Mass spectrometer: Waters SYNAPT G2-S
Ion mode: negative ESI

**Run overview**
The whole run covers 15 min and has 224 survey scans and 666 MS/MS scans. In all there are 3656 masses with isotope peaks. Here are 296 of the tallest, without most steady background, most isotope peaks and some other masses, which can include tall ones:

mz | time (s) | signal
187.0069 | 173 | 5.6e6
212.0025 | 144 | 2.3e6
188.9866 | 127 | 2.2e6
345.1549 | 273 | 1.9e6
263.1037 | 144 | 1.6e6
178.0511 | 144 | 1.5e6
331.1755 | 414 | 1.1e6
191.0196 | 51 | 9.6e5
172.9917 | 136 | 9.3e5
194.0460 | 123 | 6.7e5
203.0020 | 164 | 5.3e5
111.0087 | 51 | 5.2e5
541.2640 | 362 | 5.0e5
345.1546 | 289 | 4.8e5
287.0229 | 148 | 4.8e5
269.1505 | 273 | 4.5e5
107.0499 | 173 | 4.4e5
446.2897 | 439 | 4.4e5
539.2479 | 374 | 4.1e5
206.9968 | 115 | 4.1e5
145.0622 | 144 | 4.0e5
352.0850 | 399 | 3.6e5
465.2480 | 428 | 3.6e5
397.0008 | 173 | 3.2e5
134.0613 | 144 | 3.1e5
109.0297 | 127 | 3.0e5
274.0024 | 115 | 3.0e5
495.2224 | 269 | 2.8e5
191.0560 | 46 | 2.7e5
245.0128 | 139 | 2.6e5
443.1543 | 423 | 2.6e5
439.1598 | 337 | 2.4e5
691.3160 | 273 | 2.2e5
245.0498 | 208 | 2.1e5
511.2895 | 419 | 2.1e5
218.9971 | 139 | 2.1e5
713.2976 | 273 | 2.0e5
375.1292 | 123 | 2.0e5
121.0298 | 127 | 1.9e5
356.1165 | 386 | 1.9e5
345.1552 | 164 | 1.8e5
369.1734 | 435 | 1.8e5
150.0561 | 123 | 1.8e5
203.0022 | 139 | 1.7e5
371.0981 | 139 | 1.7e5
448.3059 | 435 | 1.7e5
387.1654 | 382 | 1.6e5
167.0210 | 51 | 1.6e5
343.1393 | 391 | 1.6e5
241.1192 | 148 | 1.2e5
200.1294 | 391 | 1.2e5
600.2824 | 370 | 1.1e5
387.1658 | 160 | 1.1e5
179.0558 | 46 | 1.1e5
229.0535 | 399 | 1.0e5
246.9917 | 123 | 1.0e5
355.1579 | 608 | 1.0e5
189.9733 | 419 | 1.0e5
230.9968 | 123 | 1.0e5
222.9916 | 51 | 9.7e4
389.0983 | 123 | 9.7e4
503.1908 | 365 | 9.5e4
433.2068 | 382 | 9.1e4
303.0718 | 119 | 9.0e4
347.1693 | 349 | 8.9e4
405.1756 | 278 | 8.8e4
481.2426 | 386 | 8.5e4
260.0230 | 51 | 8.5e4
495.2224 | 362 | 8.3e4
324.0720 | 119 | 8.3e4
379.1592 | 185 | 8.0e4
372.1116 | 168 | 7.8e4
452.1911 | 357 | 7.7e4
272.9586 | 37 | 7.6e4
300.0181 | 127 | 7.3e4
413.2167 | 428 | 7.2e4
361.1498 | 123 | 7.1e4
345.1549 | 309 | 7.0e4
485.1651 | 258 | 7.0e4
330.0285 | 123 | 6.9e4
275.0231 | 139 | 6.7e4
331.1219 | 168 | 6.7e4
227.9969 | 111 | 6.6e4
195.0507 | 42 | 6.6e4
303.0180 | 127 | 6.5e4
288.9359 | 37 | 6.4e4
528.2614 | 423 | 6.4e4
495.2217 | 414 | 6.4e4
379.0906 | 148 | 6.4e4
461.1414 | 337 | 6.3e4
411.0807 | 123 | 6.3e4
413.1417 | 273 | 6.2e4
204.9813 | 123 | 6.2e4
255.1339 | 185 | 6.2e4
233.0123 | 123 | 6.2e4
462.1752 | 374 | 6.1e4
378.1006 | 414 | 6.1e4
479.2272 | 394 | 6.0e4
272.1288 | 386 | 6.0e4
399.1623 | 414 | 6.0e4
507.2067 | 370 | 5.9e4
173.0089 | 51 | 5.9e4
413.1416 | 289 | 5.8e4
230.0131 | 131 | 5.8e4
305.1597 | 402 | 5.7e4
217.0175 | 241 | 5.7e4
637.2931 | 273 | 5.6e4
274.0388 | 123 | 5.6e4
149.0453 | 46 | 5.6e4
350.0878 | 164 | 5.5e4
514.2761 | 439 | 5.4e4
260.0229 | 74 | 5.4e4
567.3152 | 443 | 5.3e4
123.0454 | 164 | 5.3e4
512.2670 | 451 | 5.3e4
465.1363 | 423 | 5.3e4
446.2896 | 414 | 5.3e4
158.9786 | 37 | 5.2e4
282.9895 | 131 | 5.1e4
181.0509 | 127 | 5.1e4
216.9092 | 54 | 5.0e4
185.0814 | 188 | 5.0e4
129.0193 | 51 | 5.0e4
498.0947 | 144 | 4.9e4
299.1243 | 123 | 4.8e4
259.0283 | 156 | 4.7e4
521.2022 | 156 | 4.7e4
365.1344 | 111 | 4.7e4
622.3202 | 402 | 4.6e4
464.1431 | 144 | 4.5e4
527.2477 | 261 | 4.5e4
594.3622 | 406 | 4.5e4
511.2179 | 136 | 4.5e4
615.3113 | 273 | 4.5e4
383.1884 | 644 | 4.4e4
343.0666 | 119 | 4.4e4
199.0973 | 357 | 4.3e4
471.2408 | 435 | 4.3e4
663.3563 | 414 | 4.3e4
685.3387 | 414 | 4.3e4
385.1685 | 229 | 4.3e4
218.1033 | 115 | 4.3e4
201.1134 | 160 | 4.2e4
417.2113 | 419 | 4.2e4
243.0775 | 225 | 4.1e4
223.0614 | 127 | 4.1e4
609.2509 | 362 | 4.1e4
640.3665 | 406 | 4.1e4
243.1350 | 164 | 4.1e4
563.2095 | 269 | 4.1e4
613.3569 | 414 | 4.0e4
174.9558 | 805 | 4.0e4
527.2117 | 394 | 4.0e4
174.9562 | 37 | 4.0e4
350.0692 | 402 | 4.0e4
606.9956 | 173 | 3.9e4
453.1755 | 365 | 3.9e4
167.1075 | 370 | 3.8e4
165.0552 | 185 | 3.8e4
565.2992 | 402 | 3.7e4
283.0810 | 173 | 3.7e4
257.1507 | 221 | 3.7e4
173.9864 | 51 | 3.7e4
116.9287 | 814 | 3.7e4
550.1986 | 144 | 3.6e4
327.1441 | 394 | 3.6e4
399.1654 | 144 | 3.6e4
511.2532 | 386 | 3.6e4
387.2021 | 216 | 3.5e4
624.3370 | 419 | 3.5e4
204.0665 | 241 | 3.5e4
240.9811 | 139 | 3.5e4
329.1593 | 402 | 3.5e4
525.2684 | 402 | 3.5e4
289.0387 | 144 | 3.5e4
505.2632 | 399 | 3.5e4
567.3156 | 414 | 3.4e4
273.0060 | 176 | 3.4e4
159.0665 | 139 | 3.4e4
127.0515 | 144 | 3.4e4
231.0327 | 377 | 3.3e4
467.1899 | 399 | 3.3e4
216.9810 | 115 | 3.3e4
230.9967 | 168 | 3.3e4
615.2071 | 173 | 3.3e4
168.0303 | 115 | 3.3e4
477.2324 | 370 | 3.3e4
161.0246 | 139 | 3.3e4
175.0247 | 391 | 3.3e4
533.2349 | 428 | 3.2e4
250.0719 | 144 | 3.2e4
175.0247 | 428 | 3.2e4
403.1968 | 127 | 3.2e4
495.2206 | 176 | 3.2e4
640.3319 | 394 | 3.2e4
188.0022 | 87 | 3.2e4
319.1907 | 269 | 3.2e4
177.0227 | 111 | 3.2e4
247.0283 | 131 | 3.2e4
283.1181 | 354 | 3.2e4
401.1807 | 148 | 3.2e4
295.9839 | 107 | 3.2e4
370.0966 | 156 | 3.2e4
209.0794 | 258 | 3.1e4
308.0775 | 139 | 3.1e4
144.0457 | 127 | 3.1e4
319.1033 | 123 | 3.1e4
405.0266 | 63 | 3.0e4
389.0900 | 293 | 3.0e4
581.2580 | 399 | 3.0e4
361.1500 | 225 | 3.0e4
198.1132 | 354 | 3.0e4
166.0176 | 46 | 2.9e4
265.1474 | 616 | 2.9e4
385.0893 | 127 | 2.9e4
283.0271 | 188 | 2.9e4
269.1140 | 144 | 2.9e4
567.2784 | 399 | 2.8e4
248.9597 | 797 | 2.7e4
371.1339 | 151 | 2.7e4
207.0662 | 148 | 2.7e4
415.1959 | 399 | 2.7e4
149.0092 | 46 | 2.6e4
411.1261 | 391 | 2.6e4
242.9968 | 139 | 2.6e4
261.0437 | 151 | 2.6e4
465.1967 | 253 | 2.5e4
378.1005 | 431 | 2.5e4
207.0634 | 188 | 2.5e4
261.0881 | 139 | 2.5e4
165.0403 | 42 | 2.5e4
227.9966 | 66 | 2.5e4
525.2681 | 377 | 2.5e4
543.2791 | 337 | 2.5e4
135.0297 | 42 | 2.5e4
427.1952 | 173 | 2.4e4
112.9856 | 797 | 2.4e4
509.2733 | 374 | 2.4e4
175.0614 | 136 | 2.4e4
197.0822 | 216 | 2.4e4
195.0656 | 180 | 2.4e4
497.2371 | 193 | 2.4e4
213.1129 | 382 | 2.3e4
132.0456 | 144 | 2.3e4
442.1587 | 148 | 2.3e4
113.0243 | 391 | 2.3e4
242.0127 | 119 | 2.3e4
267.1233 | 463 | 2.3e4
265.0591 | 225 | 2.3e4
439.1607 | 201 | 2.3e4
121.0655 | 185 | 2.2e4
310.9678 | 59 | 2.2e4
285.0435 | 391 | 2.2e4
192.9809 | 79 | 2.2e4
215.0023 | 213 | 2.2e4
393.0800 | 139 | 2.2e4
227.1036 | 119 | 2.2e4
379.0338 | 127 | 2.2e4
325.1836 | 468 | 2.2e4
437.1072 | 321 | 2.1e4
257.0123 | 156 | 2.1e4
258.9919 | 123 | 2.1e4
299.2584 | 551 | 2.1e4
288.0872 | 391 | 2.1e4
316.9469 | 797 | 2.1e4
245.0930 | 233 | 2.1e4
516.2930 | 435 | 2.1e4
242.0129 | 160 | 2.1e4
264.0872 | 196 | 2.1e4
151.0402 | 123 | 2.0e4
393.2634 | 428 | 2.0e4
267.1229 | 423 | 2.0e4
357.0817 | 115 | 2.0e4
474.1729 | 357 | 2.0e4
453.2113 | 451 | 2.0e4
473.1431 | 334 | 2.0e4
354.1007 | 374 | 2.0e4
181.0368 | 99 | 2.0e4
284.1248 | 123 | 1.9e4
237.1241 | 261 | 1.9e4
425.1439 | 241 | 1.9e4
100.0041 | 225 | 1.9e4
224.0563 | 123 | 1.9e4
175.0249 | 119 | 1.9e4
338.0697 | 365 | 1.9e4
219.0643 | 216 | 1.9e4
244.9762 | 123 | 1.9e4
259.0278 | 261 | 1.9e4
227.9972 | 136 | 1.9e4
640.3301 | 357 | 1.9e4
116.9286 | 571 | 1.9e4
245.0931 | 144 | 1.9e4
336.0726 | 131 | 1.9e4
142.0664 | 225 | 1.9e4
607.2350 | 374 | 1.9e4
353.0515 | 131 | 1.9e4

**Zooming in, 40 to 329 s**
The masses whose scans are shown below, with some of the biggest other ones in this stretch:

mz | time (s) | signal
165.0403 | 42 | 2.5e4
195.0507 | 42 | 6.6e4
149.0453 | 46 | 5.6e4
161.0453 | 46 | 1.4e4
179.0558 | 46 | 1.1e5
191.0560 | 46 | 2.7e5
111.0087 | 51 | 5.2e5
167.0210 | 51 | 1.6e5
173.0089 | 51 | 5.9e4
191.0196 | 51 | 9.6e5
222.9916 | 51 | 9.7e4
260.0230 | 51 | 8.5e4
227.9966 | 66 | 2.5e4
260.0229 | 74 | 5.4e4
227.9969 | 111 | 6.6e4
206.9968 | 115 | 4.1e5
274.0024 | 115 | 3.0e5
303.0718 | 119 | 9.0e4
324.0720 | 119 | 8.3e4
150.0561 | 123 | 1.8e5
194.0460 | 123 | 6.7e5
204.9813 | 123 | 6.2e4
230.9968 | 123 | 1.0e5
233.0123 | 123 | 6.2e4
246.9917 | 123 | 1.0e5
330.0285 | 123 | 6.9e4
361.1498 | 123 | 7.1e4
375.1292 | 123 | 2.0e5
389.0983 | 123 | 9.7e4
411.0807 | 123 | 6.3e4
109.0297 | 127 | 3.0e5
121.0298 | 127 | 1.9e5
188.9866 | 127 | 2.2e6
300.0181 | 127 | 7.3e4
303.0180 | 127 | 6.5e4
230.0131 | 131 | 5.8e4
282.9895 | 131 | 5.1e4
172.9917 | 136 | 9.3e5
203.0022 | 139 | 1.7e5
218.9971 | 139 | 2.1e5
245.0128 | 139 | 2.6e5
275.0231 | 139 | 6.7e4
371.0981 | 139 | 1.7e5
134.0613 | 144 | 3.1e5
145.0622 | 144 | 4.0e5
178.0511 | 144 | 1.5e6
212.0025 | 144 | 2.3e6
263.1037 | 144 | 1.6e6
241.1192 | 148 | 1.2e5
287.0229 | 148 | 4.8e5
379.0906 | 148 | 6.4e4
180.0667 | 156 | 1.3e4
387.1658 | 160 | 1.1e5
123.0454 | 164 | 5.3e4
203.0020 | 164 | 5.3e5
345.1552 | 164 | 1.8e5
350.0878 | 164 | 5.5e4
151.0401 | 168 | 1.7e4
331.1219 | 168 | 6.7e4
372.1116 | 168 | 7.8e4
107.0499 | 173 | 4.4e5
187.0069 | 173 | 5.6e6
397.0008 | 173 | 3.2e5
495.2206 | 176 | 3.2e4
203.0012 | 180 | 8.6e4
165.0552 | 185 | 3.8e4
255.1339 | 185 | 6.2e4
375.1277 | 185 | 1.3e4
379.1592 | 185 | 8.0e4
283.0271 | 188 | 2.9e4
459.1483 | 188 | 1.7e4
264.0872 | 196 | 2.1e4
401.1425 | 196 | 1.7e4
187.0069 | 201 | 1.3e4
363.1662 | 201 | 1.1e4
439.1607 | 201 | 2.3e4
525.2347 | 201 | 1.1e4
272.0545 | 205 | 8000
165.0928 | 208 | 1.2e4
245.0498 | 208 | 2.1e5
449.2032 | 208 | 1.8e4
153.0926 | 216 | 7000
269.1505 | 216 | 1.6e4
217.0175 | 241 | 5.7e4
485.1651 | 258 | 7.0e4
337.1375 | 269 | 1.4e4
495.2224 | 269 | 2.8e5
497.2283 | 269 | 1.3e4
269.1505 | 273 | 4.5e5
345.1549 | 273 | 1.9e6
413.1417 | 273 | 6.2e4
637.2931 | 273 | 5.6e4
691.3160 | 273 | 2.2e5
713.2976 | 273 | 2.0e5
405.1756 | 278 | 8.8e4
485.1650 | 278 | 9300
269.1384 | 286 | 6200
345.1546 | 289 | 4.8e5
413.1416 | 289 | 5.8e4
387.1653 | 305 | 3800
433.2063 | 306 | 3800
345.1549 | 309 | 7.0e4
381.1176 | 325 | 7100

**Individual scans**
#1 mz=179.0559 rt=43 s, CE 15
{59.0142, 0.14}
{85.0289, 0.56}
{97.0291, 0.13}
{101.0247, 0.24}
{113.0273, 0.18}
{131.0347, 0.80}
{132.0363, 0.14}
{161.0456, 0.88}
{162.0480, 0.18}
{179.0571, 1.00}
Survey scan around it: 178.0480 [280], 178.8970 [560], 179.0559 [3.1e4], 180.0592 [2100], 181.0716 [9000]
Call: Ion C6H11O6-, likely [M-H]- of C6H12O6; structure open.
Candidates for C6H12O6 [M-H]-, with the chance of each: 3-deoxy-arabino-hexonic acid, O=C(O)C(O)CC(O)C(O)CO (0.24); 6-(hydroxymethyl)oxane-3,3,4,5-tetrol, OCC1OCC(O)(O)C(O)C1O (0.12); myo-Inositol, OC1C(O)C(O)C(O)C(O)C1O (0.06); other (0.58)
Peaks: m/z 59.0142 C2H3O2-; m/z 85.0289 C4H5O2- (C2H6O4 lost); m/z 97.0291 C5H5O2-; m/z 101.0247 C4H5O3- (C2H6O3 lost); m/z 131.0347 C5H7O4- (CH4O2 lost); m/z 161.0456 C6H9O5- (H2O lost); m/z 179.0571 precursor

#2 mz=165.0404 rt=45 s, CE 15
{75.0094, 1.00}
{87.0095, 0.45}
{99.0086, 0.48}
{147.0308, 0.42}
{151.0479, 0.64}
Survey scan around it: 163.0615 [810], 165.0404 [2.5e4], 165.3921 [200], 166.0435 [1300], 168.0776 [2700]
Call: Ion C5H9O6-, likely [M-H]- of C5H10O6; structure open.
Candidates for C5H10O6 [M-H]-, with the chance of each: Xylonic acid, O=C(O)C(O)C(O)C(O)CO (0.47); Apionic acid, O=C(O)C(O)C(O)(CO)CO (0.11); 6-(hydroxymethyl)-1,4-dioxane-2,3,5-triol, OCC1OC(O)C(O)OC1O (0.05); other (0.37)
Peaks: m/z 75.0094 C2H3O3- (C3H6O3 lost); m/z 87.0095 C3H3O3- (C2H6O3 lost); m/z 99.0086 C4H3O3-; m/z 147.0308 C5H7O5- (H2O lost)

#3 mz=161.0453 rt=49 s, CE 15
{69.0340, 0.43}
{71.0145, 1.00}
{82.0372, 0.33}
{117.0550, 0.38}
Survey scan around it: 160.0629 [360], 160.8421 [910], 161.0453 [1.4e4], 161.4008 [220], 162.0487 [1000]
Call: Comes out with scan 1, whose fragments include this mass, so it may be a piece formed before the scan. Without that clue: Ion C6H9O5-, likely [M-H]- of C6H10O5; structure open.
Peaks: m/z 69.0340 C4H5O- (C2H4O4 lost); m/z 71.0145 C3H3O2- (C3H6O3 lost); m/z 117.0550 C5H9O3- (CO2 lost)

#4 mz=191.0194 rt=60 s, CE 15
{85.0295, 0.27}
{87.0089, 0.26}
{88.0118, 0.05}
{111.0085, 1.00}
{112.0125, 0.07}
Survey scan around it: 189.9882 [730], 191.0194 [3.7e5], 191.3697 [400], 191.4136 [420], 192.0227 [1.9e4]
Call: [M-H]- of Citric acid (C6H8O7); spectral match. OC(=O)CC(O)(CC(=O)O)C(=O)O.
Peaks: m/z 85.0295 C4H5O2-; m/z 87.0089 C3H3O3-; m/z 111.0085 C5H3O3- (CH4O4 lost)

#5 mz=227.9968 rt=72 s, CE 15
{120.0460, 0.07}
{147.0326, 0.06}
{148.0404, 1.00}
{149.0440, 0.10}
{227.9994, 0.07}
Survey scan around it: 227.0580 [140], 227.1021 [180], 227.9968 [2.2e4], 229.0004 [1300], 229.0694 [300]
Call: The ion is C8H6NO5S-.
Peaks: m/z 120.0460 C7H6NO-; m/z 148.0404 C8H6NO2- (SO3 lost); m/z 227.9994 precursor

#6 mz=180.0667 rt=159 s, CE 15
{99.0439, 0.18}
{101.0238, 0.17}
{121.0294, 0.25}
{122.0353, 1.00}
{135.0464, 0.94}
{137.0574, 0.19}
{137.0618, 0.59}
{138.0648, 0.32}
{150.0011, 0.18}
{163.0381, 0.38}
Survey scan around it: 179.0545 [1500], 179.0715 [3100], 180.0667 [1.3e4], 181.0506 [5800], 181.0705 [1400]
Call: Ion formula probably C9H10NO3-.
Peaks: m/z 99.0439 C5H7O2- (C4H3NO lost); m/z 101.0238 C4H5O3- (C5H5N lost); m/z 121.0294 C7H5O2- (C2H5NO lost); m/z 135.0464 C8H7O2- (CH3NO lost); m/z 137.0618 C8H9O2- (HNCO lost)

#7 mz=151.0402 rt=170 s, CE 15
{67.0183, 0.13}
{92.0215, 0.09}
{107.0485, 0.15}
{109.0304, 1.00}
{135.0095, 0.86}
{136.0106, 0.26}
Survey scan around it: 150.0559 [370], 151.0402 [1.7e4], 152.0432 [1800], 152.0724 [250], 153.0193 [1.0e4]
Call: [M-H]- of C8H8O3; best candidate, uncertain: 2',4'-dihydroxyacetophenone, CC(=O)c1ccc(O)cc1O.
Candidates for C8H8O3 [M-H]-, with the chance of each: 2',4'-dihydroxyacetophenone, CC(=O)c1ccc(O)cc1O (0.57); 2,6-dihydroxyacetophenone, CC(=O)c1c(O)cccc1O (0.13); Resorcinol monoacetate, CC(=O)Oc1cccc(O)c1 (0.13); 2',3'-Dihydroxyacetophenone, CC(=O)c1cccc(O)c1O (0.05); other (0.12)
Peaks: m/z 67.0183 C4H3O- (C4H4O2 lost); m/z 109.0304 C6H5O2- (C2H2O lost)

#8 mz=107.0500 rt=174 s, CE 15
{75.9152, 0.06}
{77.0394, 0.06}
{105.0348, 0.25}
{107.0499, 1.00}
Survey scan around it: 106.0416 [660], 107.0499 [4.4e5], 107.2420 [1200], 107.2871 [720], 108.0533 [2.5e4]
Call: The ion is C7H7O-. Possibly formed in the source.

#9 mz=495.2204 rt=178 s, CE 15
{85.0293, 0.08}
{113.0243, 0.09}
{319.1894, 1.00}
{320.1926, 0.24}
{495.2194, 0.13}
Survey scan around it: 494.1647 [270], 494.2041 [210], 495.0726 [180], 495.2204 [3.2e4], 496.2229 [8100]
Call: Ion C25H35O10-, likely [M-H]- of C25H36O10; structure open.
Peaks: m/z 85.0293 C4H5O2-; m/z 113.0243 C5H5O3-; m/z 319.1894 C19H27O4-; m/z 495.2194 precursor

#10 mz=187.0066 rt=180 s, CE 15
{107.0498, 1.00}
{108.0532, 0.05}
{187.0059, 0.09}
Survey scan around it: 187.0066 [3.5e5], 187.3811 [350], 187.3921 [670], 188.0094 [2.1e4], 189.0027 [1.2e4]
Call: The ion is C7H7O4S-.
Peaks: m/z 107.0498 C7H7O- (SO3 lost); m/z 187.0059 precursor

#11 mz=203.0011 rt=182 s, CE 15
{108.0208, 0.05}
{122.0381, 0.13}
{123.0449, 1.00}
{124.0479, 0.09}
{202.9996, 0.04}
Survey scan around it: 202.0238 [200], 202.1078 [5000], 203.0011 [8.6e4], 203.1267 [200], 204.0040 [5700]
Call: Ion C7H7O5S-, likely [M-H]- of C7H8O5S; structure open.
Candidates for C7H8O5S [M-H]-, with the chance of each: 2-Methoxyphenol sulfate, COc1ccccc1OS(=O)(=O)O (0.26); 3-Methoxyphenol sulfate, COc1cccc(OS(=O)(=O)O)c1 (0.07); other (0.67)
Peaks: m/z 123.0449 C7H7O2- (SO3 lost)

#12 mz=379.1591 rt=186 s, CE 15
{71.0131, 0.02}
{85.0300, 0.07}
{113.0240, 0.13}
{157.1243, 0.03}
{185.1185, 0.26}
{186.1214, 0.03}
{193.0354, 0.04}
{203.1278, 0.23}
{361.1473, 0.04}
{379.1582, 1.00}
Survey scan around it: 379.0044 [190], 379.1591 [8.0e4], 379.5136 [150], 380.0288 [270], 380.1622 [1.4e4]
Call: Ion C16H27O10-, likely [M-H]- of C16H28O10; structure open. This scan alone may not settle the call.
Peaks: m/z 71.0131 C3H3O2-; m/z 85.0300 C4H5O2-; m/z 113.0240 C5H5O3-; m/z 157.1243 C9H17O2-; m/z 185.1185 C10H17O3-; m/z 193.0354 C6H9O7-; m/z 203.1278 C10H19O4-; m/z 379.1582 precursor

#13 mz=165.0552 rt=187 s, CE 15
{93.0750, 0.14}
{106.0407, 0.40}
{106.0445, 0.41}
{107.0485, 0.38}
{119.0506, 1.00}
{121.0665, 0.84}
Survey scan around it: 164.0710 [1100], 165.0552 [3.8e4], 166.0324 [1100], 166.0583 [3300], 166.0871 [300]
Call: The ion is C9H9O3-. This scan alone may not settle the call.
Peaks: m/z 119.0506 C8H7O- (CH2O2 lost); m/z 121.0665 C8H9O- (CO2 lost)

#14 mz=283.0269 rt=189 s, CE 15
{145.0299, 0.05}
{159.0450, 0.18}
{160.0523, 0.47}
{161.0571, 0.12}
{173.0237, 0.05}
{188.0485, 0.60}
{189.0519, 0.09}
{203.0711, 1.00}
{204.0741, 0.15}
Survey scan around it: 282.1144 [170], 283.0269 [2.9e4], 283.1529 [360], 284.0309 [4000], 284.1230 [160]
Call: Precursor loses SO3 to 203.0711. Tentative formulas, best first: C12H11O6S- 0.68. Top candidate: [M-H]- of C12H12O6S. Under C12H11O6S-: assigned ions: 203.0711 C12H11O3-, 159.0450 C10H7O2-, 145.0299 C9H5O2-. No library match.

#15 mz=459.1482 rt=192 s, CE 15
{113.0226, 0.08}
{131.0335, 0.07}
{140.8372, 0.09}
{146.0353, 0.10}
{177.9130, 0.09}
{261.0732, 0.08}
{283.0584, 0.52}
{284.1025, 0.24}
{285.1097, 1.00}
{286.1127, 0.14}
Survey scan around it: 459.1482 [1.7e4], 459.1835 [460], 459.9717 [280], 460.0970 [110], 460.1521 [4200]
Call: Formula: undetermined. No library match.

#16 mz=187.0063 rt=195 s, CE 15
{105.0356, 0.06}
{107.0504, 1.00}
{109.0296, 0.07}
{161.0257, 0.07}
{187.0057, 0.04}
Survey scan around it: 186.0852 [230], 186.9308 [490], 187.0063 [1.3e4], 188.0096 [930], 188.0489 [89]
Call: Ion C7H7O4S-, likely [M-H]- of C7H8O4S; structure open.
Candidates for C7H8O4S [M-H]-, with the chance of each: p-Cresol sulfate, Cc1ccc(OS(=O)(=O)O)cc1 (0.10); o-cresol sulfate, Cc1ccccc1OS(=O)(=O)O (0.05); other (0.85)
Peaks: m/z 105.0356 C7H5O- (H2O3S lost); m/z 107.0504 C7H7O- (SO3 lost); m/z 109.0296 C6H5O2- (CH2O2S lost); m/z 187.0057 precursor

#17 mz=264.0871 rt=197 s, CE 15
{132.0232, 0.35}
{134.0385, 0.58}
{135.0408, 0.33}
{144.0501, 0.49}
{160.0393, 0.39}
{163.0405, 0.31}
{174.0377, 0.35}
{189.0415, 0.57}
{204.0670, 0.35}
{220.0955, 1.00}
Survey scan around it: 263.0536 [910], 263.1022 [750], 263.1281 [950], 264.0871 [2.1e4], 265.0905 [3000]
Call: Ion formula probably C13H14NO5-.

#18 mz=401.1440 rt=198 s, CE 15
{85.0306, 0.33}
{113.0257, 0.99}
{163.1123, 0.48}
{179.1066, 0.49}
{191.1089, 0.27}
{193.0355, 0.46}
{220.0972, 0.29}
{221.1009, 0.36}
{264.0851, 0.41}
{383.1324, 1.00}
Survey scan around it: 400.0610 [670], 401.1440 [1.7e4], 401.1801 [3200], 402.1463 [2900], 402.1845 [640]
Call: Ion formula probably C18H25O10-.
Peaks: m/z 85.0306 C4H5O2-; m/z 113.0257 C5H5O3-; m/z 163.1123 C11H15O-; m/z 179.1066 C11H15O2-; m/z 191.1089 C12H15O2-; m/z 193.0355 C6H9O7-; m/z 383.1324 C18H23O9- (H2O lost)

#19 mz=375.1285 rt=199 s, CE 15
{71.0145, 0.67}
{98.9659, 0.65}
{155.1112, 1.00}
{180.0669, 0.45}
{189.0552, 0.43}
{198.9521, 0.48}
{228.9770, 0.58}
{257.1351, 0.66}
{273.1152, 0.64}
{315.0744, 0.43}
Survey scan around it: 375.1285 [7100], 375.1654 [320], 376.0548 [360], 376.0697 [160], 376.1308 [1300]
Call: Ion formula probably C16H23O10-. This scan alone may not settle the call. Much of the strong signal is not assigned to this ion.

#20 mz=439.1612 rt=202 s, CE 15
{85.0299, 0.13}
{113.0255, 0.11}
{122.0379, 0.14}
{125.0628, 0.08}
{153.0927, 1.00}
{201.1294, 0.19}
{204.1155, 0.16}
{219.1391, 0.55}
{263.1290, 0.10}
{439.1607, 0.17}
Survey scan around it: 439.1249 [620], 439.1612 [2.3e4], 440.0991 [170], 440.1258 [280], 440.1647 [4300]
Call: Ion C21H27O10-, likely [M-H]- of C21H28O10; structure open.
Candidates for C21H28O10 [M-H]-, with the chance of each: CC(C=CC1(O)C(C)=CC(=O)CC1(C)C)=CC(=O)OC1OC(C(=O)O)C(O)C(O)C1O (in silico) (0.15); other (0.85)
Peaks: m/z 85.0299 C4H5O2-; m/z 113.0255 C5H5O3-; m/z 153.0927 C9H13O2-; m/z 201.1294 C14H17O-; m/z 219.1391 C14H19O2-; m/z 263.1290 C15H19O4-; m/z 439.1607 precursor

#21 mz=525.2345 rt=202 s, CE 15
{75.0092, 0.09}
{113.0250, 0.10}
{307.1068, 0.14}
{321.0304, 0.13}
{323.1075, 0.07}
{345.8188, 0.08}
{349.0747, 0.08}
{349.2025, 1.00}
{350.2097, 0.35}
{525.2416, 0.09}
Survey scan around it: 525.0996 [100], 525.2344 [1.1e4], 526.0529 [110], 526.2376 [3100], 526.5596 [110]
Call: Ion formula probably C26H37O11-.
Peaks: m/z 75.0092 C2H3O3-; m/z 113.0250 C5H5O3-; m/z 349.2025 C20H29O5-

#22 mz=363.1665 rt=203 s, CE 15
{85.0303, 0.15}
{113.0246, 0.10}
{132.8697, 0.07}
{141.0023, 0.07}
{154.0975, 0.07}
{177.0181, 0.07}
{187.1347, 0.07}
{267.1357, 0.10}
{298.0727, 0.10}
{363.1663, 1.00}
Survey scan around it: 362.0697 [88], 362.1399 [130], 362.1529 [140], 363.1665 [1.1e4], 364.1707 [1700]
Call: The ion is C16H27O9-. This scan alone may not settle the call.

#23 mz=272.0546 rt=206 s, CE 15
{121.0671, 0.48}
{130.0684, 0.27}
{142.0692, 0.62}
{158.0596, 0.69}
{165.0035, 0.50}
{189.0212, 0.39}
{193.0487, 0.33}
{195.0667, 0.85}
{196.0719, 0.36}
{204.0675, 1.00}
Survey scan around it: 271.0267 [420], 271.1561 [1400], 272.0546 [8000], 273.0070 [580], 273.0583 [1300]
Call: Formula: undetermined. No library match.

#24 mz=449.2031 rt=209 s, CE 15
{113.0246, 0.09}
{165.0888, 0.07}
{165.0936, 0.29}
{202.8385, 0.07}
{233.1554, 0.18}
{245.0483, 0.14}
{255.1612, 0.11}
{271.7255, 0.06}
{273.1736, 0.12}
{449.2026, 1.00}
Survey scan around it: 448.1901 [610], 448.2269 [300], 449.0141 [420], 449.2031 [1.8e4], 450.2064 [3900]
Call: Precursor loses C6H8O6 to 273.1736. Tentative formulas, best first: C21H29N4O7- 0.37. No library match.

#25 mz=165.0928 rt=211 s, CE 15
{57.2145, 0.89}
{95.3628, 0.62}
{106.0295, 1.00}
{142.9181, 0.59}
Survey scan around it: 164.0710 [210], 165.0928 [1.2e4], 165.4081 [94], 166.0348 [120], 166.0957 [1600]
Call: Ion formula probably C10H13O2-. This scan alone may not settle the call. Much of the strong signal is not assigned to this ion.

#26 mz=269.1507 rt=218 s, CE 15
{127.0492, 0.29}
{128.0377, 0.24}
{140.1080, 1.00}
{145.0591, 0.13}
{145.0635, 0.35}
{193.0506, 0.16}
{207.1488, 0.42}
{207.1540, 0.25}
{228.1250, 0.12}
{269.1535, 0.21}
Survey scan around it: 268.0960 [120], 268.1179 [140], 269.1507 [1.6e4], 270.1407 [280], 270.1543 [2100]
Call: Ion formula probably C13H21N2O4-.
Peaks: m/z 140.1080 C8H14NO-; m/z 207.1488 C12H19N2O- (CH2O3 lost); m/z 228.1250 C11H18NO4- (C2H3N lost); m/z 269.1535 precursor

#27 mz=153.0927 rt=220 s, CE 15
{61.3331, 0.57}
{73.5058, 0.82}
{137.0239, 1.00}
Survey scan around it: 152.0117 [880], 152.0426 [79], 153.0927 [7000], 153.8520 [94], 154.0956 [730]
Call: The ion is C9H13O2-. Possibly formed in the source. Much of the strong signal is not assigned to this ion.

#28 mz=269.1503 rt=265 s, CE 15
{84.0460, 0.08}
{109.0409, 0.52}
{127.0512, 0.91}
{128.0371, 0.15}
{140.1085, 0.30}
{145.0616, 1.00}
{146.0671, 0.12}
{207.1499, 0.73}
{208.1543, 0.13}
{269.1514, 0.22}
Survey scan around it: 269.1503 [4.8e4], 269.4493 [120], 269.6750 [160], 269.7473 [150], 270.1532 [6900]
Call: Ion C13H21N2O4-, likely [M-H]- of C13H22N2O4; structure open. Likely class: Carboxylic acids and derivatives.
Peaks: m/z 84.0460 C4H6NO-; m/z 109.0409 C5H5N2O-; m/z 127.0512 C5H7N2O2-; m/z 140.1085 C8H14NO-; m/z 145.0616 C5H9N2O3-; m/z 207.1499 C12H19N2O- (CH2O3 lost); m/z 269.1514 precursor

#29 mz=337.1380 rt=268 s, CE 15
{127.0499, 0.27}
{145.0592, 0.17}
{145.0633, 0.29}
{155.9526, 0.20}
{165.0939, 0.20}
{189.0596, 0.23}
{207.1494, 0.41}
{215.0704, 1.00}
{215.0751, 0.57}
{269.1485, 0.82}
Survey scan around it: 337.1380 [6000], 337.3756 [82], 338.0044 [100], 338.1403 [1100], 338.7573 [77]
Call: Appears at about the same time as scan 28, and the two masses fit one molecule, C13H22N2O4, as [M-H]- there and [M-H+HCOONa]- here. So this ion is probably C14H22N2NaO6-.
Peaks: m/z 127.0499 C3H8N2NaO2-; m/z 145.0592 C3H10N2NaO3-

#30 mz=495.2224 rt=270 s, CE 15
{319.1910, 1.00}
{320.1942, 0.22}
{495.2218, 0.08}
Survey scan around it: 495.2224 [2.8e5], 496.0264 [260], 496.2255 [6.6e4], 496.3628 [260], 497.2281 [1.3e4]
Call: Ion C25H35O10-, likely [M-H]- of C25H36O10; structure open.
Peaks: m/z 319.1910 C19H27O4-; m/z 495.2218 precursor

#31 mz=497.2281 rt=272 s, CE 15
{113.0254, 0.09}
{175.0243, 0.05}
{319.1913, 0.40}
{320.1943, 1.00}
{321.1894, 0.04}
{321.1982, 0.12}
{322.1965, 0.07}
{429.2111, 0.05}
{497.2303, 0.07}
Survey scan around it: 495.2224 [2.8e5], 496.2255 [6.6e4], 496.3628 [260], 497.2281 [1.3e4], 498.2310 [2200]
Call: Ion formula probably C25H35O10-. The selected precursor is its M+2 isotope peak.

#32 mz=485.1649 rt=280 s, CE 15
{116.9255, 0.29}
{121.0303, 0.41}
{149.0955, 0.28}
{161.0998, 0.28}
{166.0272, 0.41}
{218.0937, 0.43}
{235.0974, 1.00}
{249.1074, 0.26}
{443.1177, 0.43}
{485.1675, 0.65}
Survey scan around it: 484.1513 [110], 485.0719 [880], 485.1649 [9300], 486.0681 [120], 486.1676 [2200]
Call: Ion formula probably C22H29O12-. This scan alone may not settle the call.

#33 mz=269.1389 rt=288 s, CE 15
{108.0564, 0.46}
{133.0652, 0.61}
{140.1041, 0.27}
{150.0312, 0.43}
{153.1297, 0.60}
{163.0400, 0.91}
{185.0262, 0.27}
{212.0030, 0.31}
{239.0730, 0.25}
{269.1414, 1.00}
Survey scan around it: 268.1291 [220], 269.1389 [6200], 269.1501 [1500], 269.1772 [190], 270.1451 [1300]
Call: Tentative formulas, best first: C14H21O5- 0.31. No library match.

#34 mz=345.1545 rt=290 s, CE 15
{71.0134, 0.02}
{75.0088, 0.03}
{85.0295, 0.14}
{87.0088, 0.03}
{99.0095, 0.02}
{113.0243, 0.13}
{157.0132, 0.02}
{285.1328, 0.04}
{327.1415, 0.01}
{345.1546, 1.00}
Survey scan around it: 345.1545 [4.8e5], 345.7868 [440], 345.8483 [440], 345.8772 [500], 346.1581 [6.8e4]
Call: The ion is C16H25O8-.
Peaks: m/z 71.0134 C3H3O2-; m/z 75.0088 C2H3O3-; m/z 85.0295 C4H5O2-; m/z 87.0088 C3H3O3-; m/z 99.0095 C4H3O3-; m/z 113.0243 C5H5O3-; m/z 157.0132 C6H5O5-; m/z 285.1328 C14H21O6- (C2H4O2 lost); m/z 345.1546 precursor

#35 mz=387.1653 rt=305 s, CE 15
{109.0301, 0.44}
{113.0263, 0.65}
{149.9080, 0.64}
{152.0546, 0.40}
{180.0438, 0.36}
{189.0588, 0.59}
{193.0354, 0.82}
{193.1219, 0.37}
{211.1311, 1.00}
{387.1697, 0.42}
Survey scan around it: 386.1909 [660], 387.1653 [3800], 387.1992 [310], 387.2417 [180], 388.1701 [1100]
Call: Ion formula probably C18H27O9-. This scan alone may not settle the call. Much of the strong signal is not assigned to this ion.

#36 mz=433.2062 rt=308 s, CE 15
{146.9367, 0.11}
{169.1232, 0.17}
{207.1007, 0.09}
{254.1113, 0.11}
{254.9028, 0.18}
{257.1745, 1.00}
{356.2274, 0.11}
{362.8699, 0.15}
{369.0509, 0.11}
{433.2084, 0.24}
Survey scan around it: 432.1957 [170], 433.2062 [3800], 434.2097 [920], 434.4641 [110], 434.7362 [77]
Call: Precursor loses C6H8O6 to 257.1745. Formula: undetermined. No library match.

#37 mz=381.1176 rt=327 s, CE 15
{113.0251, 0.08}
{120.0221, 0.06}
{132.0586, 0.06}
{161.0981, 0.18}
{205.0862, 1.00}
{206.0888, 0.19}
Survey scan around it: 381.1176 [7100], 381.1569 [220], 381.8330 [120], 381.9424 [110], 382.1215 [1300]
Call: Precursor loses C6H8O6 to 205.0862. Formula: undetermined. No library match. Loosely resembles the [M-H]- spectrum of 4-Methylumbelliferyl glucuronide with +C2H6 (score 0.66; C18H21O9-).

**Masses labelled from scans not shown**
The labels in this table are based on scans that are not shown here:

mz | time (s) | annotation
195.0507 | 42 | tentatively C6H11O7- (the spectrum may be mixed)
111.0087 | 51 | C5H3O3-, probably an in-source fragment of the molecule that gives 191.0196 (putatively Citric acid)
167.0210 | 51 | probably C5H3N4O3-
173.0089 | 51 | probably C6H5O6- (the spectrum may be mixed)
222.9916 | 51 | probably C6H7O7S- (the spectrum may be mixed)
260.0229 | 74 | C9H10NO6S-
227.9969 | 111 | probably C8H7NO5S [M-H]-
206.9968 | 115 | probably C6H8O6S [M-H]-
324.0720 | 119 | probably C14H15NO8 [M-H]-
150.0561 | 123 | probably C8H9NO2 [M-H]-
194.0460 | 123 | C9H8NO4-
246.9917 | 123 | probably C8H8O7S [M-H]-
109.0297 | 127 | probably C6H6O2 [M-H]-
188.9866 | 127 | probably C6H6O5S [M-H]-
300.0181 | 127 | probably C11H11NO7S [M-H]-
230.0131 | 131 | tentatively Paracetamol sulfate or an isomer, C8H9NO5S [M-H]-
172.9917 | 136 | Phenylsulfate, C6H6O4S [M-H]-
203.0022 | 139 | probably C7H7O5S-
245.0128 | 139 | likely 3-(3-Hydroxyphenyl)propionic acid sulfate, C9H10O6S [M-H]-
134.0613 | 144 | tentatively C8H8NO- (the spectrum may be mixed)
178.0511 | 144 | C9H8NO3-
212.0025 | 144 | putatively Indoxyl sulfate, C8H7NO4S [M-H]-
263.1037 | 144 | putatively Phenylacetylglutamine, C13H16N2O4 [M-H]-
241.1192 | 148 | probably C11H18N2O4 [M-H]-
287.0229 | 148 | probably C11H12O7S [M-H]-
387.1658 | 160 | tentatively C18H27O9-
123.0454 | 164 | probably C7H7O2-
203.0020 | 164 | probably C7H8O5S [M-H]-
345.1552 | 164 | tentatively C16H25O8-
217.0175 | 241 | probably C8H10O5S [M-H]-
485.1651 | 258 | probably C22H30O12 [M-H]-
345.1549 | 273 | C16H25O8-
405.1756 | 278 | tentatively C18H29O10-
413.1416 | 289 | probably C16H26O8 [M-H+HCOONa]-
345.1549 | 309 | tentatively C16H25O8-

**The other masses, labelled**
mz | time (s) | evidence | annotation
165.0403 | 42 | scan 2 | probably C5H10O6 [M-H]-
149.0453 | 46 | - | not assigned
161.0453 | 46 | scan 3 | probably C6H10O5 [M-H]-
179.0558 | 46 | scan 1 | probably C6H12O6 [M-H]-
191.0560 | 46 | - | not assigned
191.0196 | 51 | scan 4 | putatively Citric acid, C6H8O7 [M-H]-
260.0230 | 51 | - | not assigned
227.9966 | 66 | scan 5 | C8H6NO5S-
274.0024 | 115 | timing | probably [M+HCOO]- of the molecule that gives 227.9969 (C8H7NO5S)
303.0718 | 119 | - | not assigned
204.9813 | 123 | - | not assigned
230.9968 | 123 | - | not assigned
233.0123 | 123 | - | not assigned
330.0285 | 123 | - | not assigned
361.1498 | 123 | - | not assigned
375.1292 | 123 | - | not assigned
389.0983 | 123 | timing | probably [2M-H]- of the molecule that gives 194.0460 (C9H9NO4)
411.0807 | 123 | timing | probably [2M+Na-2H]- of the molecule that gives 194.0460 (C9H9NO4)
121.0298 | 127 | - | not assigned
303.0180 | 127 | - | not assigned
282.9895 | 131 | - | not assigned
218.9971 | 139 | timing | probably [M+HCOO]- of the molecule that gives 172.9917 (Phenylsulfate)
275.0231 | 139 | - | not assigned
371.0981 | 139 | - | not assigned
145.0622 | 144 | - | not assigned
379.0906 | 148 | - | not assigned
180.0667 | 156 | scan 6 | tentatively C9H10NO3-
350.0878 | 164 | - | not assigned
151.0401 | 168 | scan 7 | tentatively 2',4'-dihydroxyacetophenone, C8H8O3 [M-H]-
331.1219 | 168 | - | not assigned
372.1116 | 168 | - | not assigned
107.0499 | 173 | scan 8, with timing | C7H7O-, probably an in-source fragment of the molecule that gives 187.0069 (C7H7O4S-)
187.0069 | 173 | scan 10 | C7H7O4S-
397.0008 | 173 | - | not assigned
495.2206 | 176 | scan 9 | probably C25H36O10 [M-H]-
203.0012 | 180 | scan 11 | probably C7H8O5S [M-H]-
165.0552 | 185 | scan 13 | probably C9H9O3-
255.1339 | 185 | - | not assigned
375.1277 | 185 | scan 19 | tentatively C16H23O10- (the spectrum may be mixed)
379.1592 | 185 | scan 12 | probably C16H28O10 [M-H]-
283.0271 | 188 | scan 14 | not assigned
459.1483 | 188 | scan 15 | not assigned
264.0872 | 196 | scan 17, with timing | C13H14NO5-, probably an in-source fragment of the molecule that gives 401.1425 (tentatively C18H25O10-)
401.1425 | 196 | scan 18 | tentatively C18H25O10-
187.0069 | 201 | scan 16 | probably C7H8O4S [M-H]-
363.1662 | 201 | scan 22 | probably C16H27O9-
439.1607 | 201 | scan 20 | probably C21H28O10 [M-H]-
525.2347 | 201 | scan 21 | tentatively C26H37O11-
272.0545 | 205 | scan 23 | not assigned
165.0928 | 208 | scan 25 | tentatively C10H13O2- (the spectrum may be mixed)
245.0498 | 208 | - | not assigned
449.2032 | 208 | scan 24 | not assigned
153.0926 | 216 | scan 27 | probably C9H13O2- (the spectrum may be mixed)
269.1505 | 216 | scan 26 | tentatively C13H21N2O4-
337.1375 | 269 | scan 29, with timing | probably [M-H+HCOONa]- of the molecule that gives 269.1505 (C13H22N2O4)
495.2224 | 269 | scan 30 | probably C25H36O10 [M-H]-
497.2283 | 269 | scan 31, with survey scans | probably an isotope peak of 495.2224
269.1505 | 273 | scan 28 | probably C13H22N2O4 [M-H]-
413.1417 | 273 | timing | probably [M-H+HCOONa]- of the molecule that gives 345.1549 (C16H26O8)
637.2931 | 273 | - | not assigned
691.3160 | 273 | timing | probably [2M-H]- of the molecule that gives 345.1549 (C16H26O8)
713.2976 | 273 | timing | probably [2M+Na-2H]- of the molecule that gives 345.1549 (C16H26O8)
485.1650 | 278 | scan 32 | tentatively C22H29O12-
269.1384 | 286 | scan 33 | not assigned
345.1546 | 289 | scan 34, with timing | probably [M-H]- of the molecule that gives 413.1416 (C16H26O8)
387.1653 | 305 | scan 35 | tentatively C18H27O9- (the spectrum may be mixed)
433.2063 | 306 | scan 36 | not assigned
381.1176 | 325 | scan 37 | not assigned

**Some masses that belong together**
- At 51 s, 2 masses probably come from one molecule, putatively Citric acid (C6H8O7): 191.0196 [M-H]- and 111.0087 fragment.
- At 111 s, 2 masses probably come from one molecule, C8H7NO5S: 227.9969 [M-H]- and 274.0024 [M+HCOO]-.
- At 123 s, 3 masses probably come from one molecule, C9H9NO4: 194.0460 [M-H]-, 389.0983 [2M-H]- and 411.0807 [2M+Na-2H]-.
- At 136 s, 2 masses probably come from one molecule, Phenylsulfate (C6H6O4S): 172.9917 [M-H]- and 218.9971 [M+HCOO]-.
- At 273 s, 2 masses probably come from one molecule, C13H22N2O4: 269.1505 [M-H]- and 337.1375 [M-H+HCOONa]-.
- At 273 s, 4 masses probably come from one molecule, C16H26O8: 345.1549 [M-H]-, 413.1417 [M-H+HCOONa]-, 691.3160 [2M-H]- and 713.2976 [2M+Na-2H]-.
- At 289 s, 2 masses probably come from one molecule, C16H26O8: 413.1416 [M-H+HCOONa]- and 345.1546 [M-H]-.